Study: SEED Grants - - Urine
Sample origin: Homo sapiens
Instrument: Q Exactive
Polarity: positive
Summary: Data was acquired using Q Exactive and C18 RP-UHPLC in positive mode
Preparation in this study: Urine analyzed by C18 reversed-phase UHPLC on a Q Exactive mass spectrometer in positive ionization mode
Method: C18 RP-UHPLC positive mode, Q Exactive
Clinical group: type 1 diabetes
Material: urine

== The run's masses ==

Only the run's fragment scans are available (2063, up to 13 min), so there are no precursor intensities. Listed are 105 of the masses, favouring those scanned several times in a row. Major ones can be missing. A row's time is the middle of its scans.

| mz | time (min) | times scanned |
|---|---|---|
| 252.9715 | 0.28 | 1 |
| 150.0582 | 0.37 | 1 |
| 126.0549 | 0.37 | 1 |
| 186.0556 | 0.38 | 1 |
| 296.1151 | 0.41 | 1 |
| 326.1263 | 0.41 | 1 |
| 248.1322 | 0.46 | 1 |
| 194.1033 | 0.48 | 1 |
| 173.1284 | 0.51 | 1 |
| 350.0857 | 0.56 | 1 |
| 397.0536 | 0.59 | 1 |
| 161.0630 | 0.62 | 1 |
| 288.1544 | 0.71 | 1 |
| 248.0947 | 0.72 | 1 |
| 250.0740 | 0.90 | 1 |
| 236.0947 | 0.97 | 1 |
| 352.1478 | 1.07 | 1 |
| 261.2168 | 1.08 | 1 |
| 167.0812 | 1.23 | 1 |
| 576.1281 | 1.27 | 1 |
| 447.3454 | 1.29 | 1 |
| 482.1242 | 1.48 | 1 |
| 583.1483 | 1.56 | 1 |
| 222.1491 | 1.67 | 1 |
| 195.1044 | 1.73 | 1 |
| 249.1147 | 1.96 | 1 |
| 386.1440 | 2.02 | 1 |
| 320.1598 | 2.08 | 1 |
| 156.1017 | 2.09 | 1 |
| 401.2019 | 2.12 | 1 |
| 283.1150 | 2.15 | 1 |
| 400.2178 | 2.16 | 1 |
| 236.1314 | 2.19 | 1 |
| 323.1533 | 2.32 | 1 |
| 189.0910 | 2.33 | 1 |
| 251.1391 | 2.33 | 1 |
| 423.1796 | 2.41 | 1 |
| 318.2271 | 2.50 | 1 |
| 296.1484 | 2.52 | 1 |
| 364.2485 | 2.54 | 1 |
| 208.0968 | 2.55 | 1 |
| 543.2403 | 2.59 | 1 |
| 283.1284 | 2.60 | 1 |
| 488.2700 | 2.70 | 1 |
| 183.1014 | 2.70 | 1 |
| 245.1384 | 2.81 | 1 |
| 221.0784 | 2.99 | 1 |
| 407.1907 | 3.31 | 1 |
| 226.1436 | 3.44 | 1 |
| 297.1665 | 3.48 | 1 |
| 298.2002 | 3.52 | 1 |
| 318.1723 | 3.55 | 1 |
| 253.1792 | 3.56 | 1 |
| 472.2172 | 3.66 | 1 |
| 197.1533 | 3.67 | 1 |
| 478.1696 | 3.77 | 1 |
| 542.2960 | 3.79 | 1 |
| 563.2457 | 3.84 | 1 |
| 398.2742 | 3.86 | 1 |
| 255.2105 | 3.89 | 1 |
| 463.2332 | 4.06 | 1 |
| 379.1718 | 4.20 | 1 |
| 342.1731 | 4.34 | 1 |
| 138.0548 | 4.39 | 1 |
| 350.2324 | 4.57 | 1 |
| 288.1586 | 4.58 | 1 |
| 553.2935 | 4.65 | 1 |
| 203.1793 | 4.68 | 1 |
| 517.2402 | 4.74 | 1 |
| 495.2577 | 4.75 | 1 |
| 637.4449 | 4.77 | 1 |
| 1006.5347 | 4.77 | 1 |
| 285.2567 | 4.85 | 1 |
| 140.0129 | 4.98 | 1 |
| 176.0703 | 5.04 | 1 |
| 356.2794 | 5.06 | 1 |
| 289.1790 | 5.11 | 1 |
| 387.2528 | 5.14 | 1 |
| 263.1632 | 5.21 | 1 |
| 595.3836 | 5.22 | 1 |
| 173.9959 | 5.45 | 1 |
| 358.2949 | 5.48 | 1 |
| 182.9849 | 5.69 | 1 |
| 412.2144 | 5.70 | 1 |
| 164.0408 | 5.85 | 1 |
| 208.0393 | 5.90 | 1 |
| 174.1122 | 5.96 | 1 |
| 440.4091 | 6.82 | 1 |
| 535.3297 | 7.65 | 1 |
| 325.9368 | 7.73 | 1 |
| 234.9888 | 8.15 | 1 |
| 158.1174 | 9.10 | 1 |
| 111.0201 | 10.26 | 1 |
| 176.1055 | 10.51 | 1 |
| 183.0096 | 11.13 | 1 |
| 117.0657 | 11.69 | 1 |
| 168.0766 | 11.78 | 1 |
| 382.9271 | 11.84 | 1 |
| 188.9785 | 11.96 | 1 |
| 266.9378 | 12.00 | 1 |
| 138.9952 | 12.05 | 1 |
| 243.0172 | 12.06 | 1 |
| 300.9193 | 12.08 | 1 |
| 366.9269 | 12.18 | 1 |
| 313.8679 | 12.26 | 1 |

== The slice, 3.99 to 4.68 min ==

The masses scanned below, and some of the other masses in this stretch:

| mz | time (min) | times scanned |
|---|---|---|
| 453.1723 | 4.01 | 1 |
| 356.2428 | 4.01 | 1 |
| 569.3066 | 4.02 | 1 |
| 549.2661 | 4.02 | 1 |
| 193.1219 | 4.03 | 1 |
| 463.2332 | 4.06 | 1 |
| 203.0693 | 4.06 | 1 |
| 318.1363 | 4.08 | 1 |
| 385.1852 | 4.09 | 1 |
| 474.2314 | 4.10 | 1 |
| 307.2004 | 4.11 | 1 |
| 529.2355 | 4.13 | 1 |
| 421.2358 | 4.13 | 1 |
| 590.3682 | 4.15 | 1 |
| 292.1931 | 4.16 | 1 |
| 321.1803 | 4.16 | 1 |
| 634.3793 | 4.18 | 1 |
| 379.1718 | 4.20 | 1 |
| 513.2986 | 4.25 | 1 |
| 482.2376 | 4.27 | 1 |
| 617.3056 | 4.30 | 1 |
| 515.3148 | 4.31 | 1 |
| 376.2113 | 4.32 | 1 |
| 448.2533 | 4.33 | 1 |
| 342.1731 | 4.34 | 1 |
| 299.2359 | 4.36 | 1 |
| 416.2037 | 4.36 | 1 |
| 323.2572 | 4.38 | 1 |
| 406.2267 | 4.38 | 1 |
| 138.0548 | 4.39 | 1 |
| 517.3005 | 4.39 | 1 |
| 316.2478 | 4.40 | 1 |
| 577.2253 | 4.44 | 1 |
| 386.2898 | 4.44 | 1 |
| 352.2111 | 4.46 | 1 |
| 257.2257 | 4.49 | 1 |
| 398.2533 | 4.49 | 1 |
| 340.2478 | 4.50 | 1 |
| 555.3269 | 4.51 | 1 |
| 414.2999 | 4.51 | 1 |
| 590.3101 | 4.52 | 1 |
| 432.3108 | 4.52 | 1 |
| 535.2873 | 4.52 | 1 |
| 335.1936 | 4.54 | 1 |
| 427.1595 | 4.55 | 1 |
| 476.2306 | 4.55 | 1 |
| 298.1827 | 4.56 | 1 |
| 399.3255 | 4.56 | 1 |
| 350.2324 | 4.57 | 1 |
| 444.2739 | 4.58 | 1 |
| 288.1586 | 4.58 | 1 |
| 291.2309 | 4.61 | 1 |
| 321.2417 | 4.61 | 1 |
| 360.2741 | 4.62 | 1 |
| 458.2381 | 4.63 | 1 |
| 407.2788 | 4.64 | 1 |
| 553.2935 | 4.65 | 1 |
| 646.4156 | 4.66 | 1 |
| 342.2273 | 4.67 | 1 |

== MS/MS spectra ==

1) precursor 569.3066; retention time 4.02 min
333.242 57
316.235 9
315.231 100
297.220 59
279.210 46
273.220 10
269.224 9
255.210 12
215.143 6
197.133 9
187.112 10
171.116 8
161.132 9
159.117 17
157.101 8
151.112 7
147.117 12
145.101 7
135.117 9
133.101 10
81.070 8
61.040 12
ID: Tentatively Glu-C8:0, CCCCCCCC(=O)NC(CCC(=O)O)C(=O)O (C13H23NO5, [2M+Na]+). Class: Carboxylic acids and derivatives. This ion alone may not settle the call.
Peaks: 333.242: C21H33O3+; 315.231: C21H31O2+; 297.220: C21H29O+; 279.210: C21H27+; 273.220: C17H30NaO+; 255.210: C19H27+; 215.143: C15H19O+; 197.133: C15H17+; 187.112: C13H15O+; 171.116: C13H15+; 161.132: C12H17+; 159.117: C12H15+; 157.101: C12H13+; 151.112: C10H15O+; 147.117: C11H15+; 145.101: C11H13+; 135.117: C10H15+; 133.101: C10H13+; 81.070: C6H9+

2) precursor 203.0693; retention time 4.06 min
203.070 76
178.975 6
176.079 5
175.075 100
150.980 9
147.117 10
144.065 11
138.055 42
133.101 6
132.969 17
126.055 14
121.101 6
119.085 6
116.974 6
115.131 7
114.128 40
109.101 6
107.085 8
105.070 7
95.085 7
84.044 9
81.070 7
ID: Ion formula probably C12H11O3+.

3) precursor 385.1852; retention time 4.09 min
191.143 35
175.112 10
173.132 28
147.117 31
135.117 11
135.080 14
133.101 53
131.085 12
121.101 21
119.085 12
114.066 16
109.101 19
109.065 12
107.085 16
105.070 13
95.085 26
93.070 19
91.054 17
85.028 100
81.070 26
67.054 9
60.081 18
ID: Ion C19H29O8+, likely [M+H]+ of C19H28O8; structure open.
Peaks: 191.143: C13H19O+; 175.112: C12H15O+; 173.132: C13H17+; 147.117: C11H15+; 135.117: C10H15+; 135.080: C9H11O+; 133.101: C10H13+; 131.085: C10H11+; 121.101: C9H13+; 119.085: C9H11+; 109.101: C8H13+; 109.065: C7H9O+; 107.085: C8H11+; 105.070: C8H9+; 95.085: C7H11+; 93.070: C7H9+; 91.054: C7H7+; 85.028: C4H5O2+; 81.070: C6H9+; 67.054: C5H7+

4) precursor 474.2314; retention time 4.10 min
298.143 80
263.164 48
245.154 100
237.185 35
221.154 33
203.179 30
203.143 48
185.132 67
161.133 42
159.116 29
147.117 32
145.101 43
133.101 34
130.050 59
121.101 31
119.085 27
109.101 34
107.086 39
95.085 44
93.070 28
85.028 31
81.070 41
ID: Ion formula C22H36NO10+; adduct and structure open.
Peaks: 263.164: C16H23O3+; 245.154: C16H21O2+; 237.185: C15H25O2+; 221.154: C14H21O2+; 203.179: C15H23+; 203.143: C14H19O+; 185.132: C14H17+; 161.133: C12H17+; 159.116: C12H15+; 147.117: C11H15+; 145.101: C11H13+; 133.101: C10H13+; 121.101: C9H13+; 119.085: C9H11+; 109.101: C8H13+; 107.086: C8H11+; 95.085: C7H11+; 93.070: C7H9+; 85.028: C4H5O2+; 81.070: C6H9+

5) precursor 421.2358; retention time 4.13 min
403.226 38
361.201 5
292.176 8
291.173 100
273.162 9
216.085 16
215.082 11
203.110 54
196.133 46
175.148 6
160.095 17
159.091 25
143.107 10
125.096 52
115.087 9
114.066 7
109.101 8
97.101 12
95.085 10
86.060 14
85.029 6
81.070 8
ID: Ion C19H37N2O6S+, likely [M+H]+ of C19H36N2O6S; structure open.
Candidates for C19H36N2O6S [M+H]+, with the chance of each: CC(C)(CO)C(O)C(=O)NCCC(=O)NCCSC(=O)CCCCCCCO (in silico) (0.11); something else (0.89)
Peaks: 403.226: C19H35N2O5S+ loss of H2O; 291.173: C13H27N2O3S+; 273.162: C13H25N2O2S+; 216.085: C13H14NS+; 215.082: C12H11N2O2+; 203.110: C10H19O2S+; 196.133: C11H18NO2+; 175.148: C13H19+; 159.091: C10H11N2+; 143.107: C8H15O2+; 125.096: C8H13O+; 115.087: C5H11N2O+; 109.101: C8H13+; 97.101: C7H13+; 95.085: C7H11+; 86.060: C4H8NO+; 85.029: C4H5O2+; 81.070: C6H9+

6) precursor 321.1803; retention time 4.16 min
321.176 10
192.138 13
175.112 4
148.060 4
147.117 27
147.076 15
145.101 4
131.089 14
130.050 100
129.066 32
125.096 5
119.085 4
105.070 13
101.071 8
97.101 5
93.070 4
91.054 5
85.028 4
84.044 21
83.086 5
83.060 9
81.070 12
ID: Level 3: related to FA 10:3 amide of glutamine, with +C2H2 (+26.0157 Da). Ion C17H25N2O4+, neutral C17H24N2O4. Probably C2H2 more (two carbons and a double bond); the site is not known. Treat the relationship as a lead only.
Peaks: 192.138: C12H18NO+; 175.112: C12H15O+; 147.117: C11H15+; 147.076: C5H11N2O3+; 145.101: C11H13+; 130.050: C5H8NO3+; 129.066: C5H9N2O2+; 119.085: C9H11+; 105.070: C8H9+; 101.071: C4H9N2O+; 93.070: C7H9+; 91.054: C7H7+; 84.044: C4H6NO+; 83.060: C4H7N2+; 81.070: C6H9+

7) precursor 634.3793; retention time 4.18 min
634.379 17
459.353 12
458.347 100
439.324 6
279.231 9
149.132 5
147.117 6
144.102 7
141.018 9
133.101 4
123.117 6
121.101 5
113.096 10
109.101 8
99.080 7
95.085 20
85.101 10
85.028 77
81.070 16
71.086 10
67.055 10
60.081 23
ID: Ion C31H56NO12+, likely [M+H]+ of C31H55NO12; structure open. Class: Fatty Acyls.
Peaks: 634.379: C31H56NO12+ precursor; 458.347: C25H48NO6+; 279.231: C18H31O2+; 149.132: C11H17+; 147.117: C11H15+; 144.102: C7H14NO2+; 141.018: C6H5O4+; 133.101: C10H13+; 123.117: C9H15+; 121.101: C9H13+; 113.096: C7H13O+; 109.101: C8H13+; 99.080: C6H11O+; 95.085: C7H11+; 85.101: C6H13+; 85.028: C4H5O2+; 81.070: C6H9+; 71.086: C5H11+; 67.055: C5H7+; 60.081: C3H10N+

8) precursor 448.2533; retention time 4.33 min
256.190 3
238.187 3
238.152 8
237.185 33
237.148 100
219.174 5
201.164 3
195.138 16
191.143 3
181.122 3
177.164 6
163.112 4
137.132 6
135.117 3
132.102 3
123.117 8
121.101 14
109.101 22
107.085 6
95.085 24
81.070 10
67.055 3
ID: Ion C21H38NO9+, likely [M+NH4]+ of C21H34O9; structure open.
Peaks: 237.185: C15H25O2+; 237.148: C14H21O3+; 219.174: C15H23O+; 195.138: C12H19O2+; 177.164: C13H21+; 137.132: C10H17+; 123.117: C9H15+; 121.101: C9H13+; 109.101: C8H13+; 107.085: C8H11+; 95.085: C7H11+; 81.070: C6H9+

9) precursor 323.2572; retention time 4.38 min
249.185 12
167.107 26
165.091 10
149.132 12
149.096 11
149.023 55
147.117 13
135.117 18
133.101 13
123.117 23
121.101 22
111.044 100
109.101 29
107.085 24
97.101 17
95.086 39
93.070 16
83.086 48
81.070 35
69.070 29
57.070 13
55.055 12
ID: Ion C20H35O3+, likely [M+H]+ of C20H34O3; structure open.
Peaks: 249.185: C16H25O2+ loss of C4H10O; 167.107: C10H15O2+; 165.091: C10H13O2+; 149.132: C11H17+; 149.096: C10H13O+; 147.117: C11H15+; 135.117: C10H15+; 133.101: C10H13+; 123.117: C9H15+; 121.101: C9H13+; 111.044: C6H7O2+; 109.101: C8H13+; 107.085: C8H11+; 97.101: C7H13+; 95.086: C7H11+; 93.070: C7H9+; 83.086: C6H11+; 81.070: C6H9+; 69.070: C5H9+; 57.070: C4H9+; 55.055: C4H7+

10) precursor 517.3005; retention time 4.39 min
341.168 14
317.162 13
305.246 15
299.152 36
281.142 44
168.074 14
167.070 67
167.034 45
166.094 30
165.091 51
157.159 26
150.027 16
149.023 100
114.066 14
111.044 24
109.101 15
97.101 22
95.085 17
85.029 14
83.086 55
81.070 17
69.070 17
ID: Ion formula probably C26H45O10+.
Peaks: 305.246: C20H33O2+; 167.070: C9H11O3+; 167.034: C8H7O4+; 165.091: C10H13O2+; 157.159: C10H21O+; 149.023: C8H5O3+; 111.044: C6H7O2+; 109.101: C8H13+; 97.101: C7H13+; 95.085: C7H11+; 85.029: C4H5O2+; 83.086: C6H11+; 81.070: C6H9+; 69.070: C5H9+

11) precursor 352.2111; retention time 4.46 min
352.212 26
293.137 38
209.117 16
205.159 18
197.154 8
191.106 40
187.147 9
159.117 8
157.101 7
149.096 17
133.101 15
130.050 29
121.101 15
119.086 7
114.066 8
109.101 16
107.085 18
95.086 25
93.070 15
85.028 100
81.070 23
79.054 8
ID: Ion C19H30NO5+, likely [M+H]+ of C19H29NO5; structure open.
Candidates for C19H29NO5 [M+H]+, with the chance of each: CCC=CCC1C(=O)C=CC1CC(=O)OC(CC(=O)[O-])C[N+](C)(C)C (in silico) (0.12); something else (0.88)
Peaks: 352.212: C19H30NO5+ precursor; 293.137: C16H21O5+ loss of C3H9N; 209.117: C12H17O3+; 205.159: C14H21O+; 197.154: C12H21O2+; 191.106: C12H15O2+; 187.147: C14H19+; 159.117: C12H15+; 157.101: C12H13+; 149.096: C10H13O+; 133.101: C10H13+; 130.050: C5H8NO3+; 121.101: C9H13+; 119.086: C9H11+; 109.101: C8H13+; 107.085: C8H11+; 95.086: C7H11+; 93.070: C7H9+; 85.028: C4H5O2+; 81.070: C6H9+; 79.054: C6H7+

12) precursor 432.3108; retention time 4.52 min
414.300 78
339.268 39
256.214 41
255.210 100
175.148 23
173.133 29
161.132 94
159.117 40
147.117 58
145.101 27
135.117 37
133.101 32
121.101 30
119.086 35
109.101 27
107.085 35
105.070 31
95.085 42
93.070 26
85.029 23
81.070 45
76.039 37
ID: Ion formula C26H42NO4+; adduct and structure open. Class: Steroids and steroid derivatives.
Peaks: 414.300: C26H40NO3+ loss of H2O; 339.268: C24H35O+ loss of C2H7NO3; 255.210: C19H27+; 175.148: C13H19+; 173.133: C13H17+; 161.132: C12H17+; 159.117: C12H15+; 147.117: C11H15+; 145.101: C11H13+; 135.117: C10H15+; 133.101: C10H13+; 121.101: C9H13+; 119.086: C9H11+; 109.101: C8H13+; 107.085: C8H11+; 105.070: C8H9+; 95.085: C7H11+; 93.070: C7H9+; 85.029: C4H5O2+; 81.070: C6H9+; 76.039: C2H6NO2+

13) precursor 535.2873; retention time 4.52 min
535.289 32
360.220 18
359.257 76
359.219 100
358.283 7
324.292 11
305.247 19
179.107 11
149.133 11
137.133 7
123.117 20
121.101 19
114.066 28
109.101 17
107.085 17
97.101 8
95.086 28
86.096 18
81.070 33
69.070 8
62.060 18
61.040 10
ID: Precursor loses C6H8O6 to 359.257. Low-mass fragments fit 149.133 C11H17+, 137.133 C10H17+, 123.117 C9H15+, 121.101 C9H13+, 114.066 C4H8N3O+, 109.101 C8H13+, 107.085 C8H11+, 97.101 C7H13+, 95.086 C7H11+, 86.096 C5H12N+, 81.070 C6H9+, 69.070 C5H9+, 62.060 C2H8NO+. Possible markers: 86.096 (leucine or isoleucine immonium). Tentative formulas, best first: C25H39N6O7+ 0.10. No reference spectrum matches.

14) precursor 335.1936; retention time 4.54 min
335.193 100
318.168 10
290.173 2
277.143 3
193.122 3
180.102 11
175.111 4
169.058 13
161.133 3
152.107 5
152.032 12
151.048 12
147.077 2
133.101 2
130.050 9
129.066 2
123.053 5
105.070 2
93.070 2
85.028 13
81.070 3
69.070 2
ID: Ion C16H28N2NaO4+, likely [M+Na]+ of C16H28N2O4; structure open. Class: Carboxylic acids and derivatives.
Peaks: 335.193: C16H28N2NaO4+ precursor; 318.168: C16H25NNaO4+ loss of NH3; 290.173: C15H25NNaO3+ loss of CH3NO; 193.122: C12H17O2+; 180.102: C10H14NO2+; 175.111: C12H15O+; 169.058: C5H10N2NaO3+; 161.133: C12H17+; 152.107: C9H14NO+; 152.032: C5H7NNaO3+; 151.048: C5H8N2NaO2+; 147.077: C5H11N2O3+; 133.101: C10H13+; 130.050: C5H8NO3+; 129.066: C5H9N2O2+; 123.053: C4H8N2NaO+; 105.070: C8H9+; 93.070: C7H9+; 85.028: C4H5O2+; 81.070: C6H9+; 69.070: C5H9+

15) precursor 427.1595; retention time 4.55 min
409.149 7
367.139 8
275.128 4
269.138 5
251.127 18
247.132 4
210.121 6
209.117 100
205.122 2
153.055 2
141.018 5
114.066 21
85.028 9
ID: Ion formula C20H27O10+; adduct and structure open.
Peaks: 409.149: C20H25O9+ loss of H2O; 367.139: C18H23O8+ loss of C2H4O2; 269.138: C14H21O5+; 251.127: C14H19O4+; 209.117: C12H17O3+; 141.018: C6H5O4+; 85.028: C4H5O2+

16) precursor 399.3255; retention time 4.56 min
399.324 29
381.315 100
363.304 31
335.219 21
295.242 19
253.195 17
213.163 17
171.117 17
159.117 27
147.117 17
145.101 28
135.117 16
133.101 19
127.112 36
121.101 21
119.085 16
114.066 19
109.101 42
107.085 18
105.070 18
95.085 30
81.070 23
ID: Ion formula C27H43O2+; adduct and structure open. Class: Steroids and steroid derivatives.
Peaks: 399.324: C27H43O2+ precursor; 381.315: C27H41O+ loss of H2O; 363.304: C27H39+ loss of 2 H2O; 295.242: C22H31+; 253.195: C19H25+; 213.163: C16H21+; 171.117: C13H15+; 159.117: C12H15+; 147.117: C11H15+; 145.101: C11H13+; 135.117: C10H15+; 133.101: C10H13+; 127.112: C8H15O+; 121.101: C9H13+; 119.085: C9H11+; 109.101: C8H13+; 107.085: C8H11+; 105.070: C8H9+; 95.085: C7H11+; 81.070: C6H9+

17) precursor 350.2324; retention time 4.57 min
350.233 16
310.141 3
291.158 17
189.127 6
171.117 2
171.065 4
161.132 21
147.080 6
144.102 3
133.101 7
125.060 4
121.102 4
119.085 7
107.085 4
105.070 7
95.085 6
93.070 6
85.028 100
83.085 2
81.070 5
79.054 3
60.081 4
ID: Ion formula C20H32NO4+; adduct and structure open.
Peaks: 350.233: C20H32NO4+ precursor; 291.158: C17H23O4+ loss of C3H9N; 189.127: C13H17O+; 161.132: C12H17+; 147.080: C10H11O+; 133.101: C10H13+; 119.085: C9H11+; 105.070: C8H9+; 95.085: C7H11+; 93.070: C7H9+; 85.028: C4H5O2+; 81.070: C6H9+; 60.081: C3H10N+

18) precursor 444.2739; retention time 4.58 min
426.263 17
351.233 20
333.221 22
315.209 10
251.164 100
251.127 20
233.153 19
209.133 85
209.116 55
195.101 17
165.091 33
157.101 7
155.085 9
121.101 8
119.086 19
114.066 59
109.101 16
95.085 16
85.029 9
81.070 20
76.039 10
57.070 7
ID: Ion formula C26H38NO5+; adduct and structure open. Class: Steroids and steroid derivatives.
Peaks: 426.263: C26H36NO4+ loss of H2O; 351.233: C24H31O2+ loss of C2H7NO3; 333.221: C24H29O+; 315.209: C24H27+; 251.164: C15H23O3+; 251.127: C14H19O4+; 233.153: C15H21O2+; 209.133: C16H17+; 209.116: C12H17O3+; 195.101: C11H15O3+; 165.091: C10H13O2+; 157.101: C12H13+; 155.085: C12H11+; 121.101: C9H13+; 119.086: C9H11+; 109.101: C8H13+; 95.085: C7H11+; 85.029: C4H5O2+; 81.070: C6H9+; 76.039: C2H6NO2+; 57.070: C4H9+

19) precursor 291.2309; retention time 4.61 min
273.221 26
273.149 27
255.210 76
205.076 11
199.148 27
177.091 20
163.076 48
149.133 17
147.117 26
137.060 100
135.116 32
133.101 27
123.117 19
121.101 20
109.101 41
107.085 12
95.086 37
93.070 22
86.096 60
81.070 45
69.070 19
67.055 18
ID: Precursor loses H2O to 273.221, 2 H2O to 255.210. Low-mass fragments fit 147.117 C11H15+, 135.116 C10H15+, 133.101 C10H13+, 123.117 C9H15+, 121.101 C9H13+, 109.101 C8H13+, 107.085 C8H11+, 95.086 C7H11+, 93.070 C7H9+, 86.096 C5H12N+, 81.070 C6H9+, 69.070 C5H9+, 67.055 C5H7+. Possible markers: 86.096 (leucine or isoleucine immonium). Formula: undetermined. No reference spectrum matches.

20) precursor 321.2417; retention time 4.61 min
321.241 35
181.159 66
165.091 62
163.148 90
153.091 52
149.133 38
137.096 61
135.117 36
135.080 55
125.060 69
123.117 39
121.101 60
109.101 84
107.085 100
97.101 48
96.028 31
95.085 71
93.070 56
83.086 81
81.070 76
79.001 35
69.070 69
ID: Ion formula C20H33O3+; adduct and structure open.
Candidates for C20H32O3 [M+H]+, with the chance of each: CCC(C)C=C(C)CC(C)CC(C)c1oc(=O)c(C)c(O)c1C (0.12); something else (0.88)
Peaks: 321.241: C20H33O3+ precursor; 181.159: C12H21O+; 165.091: C10H13O2+; 163.148: C12H19+; 153.091: C9H13O2+; 149.133: C11H17+; 137.096: C9H13O+; 135.117: C10H15+; 135.080: C9H11O+; 125.060: C7H9O2+; 123.117: C9H15+; 121.101: C9H13+; 109.101: C8H13+; 107.085: C8H11+; 97.101: C7H13+; 95.085: C7H11+; 93.070: C7H9+; 83.086: C6H11+; 81.070: C6H9+; 69.070: C5H9+

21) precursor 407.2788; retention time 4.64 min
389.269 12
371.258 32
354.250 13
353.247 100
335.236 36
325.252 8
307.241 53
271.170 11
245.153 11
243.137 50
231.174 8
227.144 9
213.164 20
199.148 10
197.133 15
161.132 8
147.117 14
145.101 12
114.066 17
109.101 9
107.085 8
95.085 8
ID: [M+H]+ of 3-alpha-7-beta-12-keto (C24H38O5); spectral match. CC(CCC(=O)O)C1CCC2C3C(O)CC4CC(O)CCC4(C)C3CC(=O)C12C. Class: Lipids and lipid-like molecules > Steroids and steroid derivatives.
Peaks: 389.269: C24H37O4+ loss of H2O; 371.258: C24H35O3+ loss of 2 H2O; 353.247: C24H33O2+ loss of 3 H2O; 335.236: C24H31O+; 325.252: C23H33O+; 307.241: C23H31+; 245.153: C16H21O2+; 231.174: C16H23O+; 213.164: C16H21+; 199.148: C15H19+; 197.133: C15H17+; 161.132: C12H17+; 147.117: C11H15+; 145.101: C11H13+; 109.101: C8H13+; 107.085: C8H11+; 95.085: C7H11+

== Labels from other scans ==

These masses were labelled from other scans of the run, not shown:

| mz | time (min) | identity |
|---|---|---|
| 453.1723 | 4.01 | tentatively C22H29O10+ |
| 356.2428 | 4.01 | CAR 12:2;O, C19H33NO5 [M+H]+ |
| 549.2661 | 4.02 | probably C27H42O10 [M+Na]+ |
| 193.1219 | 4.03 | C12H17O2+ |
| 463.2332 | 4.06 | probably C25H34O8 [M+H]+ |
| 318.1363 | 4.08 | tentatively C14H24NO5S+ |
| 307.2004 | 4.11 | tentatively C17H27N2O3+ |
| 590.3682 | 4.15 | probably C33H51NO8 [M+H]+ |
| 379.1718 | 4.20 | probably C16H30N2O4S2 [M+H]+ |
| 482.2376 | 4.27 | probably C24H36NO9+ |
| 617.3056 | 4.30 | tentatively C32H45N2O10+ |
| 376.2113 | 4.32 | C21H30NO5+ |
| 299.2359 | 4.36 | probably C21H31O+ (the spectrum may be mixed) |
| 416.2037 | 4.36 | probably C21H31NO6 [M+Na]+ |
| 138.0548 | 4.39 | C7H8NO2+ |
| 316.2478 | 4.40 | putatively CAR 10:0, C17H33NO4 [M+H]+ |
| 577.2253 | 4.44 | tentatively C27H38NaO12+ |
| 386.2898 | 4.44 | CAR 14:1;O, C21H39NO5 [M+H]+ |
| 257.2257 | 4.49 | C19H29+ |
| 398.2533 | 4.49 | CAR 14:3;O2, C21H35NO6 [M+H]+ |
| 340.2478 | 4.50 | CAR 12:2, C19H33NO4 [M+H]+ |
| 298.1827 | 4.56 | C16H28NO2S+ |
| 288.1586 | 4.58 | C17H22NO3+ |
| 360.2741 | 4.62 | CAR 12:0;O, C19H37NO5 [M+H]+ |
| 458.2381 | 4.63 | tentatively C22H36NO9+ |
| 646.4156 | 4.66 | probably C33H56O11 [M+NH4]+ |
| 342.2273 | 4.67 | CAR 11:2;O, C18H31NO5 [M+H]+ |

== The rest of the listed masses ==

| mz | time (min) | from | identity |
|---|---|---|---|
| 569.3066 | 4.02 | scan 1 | tentatively Glu-C8:0, C13H23NO5 [2M+Na]+ |
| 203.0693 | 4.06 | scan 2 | tentatively C12H11O3+ |
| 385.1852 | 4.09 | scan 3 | probably C19H28O8 [M+H]+ |
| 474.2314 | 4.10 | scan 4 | C22H36NO10+ |
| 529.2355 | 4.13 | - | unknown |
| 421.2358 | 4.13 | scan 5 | probably C19H36N2O6S [M+H]+ |
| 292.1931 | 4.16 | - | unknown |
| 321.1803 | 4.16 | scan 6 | C17H25N2O4+ |
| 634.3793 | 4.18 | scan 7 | probably C31H55NO12 [M+H]+ |
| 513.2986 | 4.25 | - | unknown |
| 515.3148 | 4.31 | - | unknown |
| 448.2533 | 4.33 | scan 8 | probably C21H34O9 [M+NH4]+ |
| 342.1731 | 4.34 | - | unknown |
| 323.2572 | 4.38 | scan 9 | probably C20H34O3 [M+H]+ |
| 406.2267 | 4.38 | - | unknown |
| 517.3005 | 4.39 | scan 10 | tentatively C26H45O10+ |
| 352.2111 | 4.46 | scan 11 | probably C19H29NO5 [M+H]+ |
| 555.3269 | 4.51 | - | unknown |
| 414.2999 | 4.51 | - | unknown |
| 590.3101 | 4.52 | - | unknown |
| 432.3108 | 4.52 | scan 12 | C26H42NO4+ |
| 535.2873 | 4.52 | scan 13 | unknown |
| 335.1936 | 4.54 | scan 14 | probably C16H28N2O4 [M+Na]+ |
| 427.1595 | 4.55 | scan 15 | C20H27O10+ |
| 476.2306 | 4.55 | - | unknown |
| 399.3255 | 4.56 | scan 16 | C27H43O2+ |
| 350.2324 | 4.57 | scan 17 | C20H32NO4+ |
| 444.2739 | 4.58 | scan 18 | C26H38NO5+ |
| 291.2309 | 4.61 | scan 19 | unknown |
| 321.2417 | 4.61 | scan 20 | C20H33O3+ |
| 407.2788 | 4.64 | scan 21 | putatively 3-alpha-7-beta-12-keto, C24H38O5 [M+H]+ |
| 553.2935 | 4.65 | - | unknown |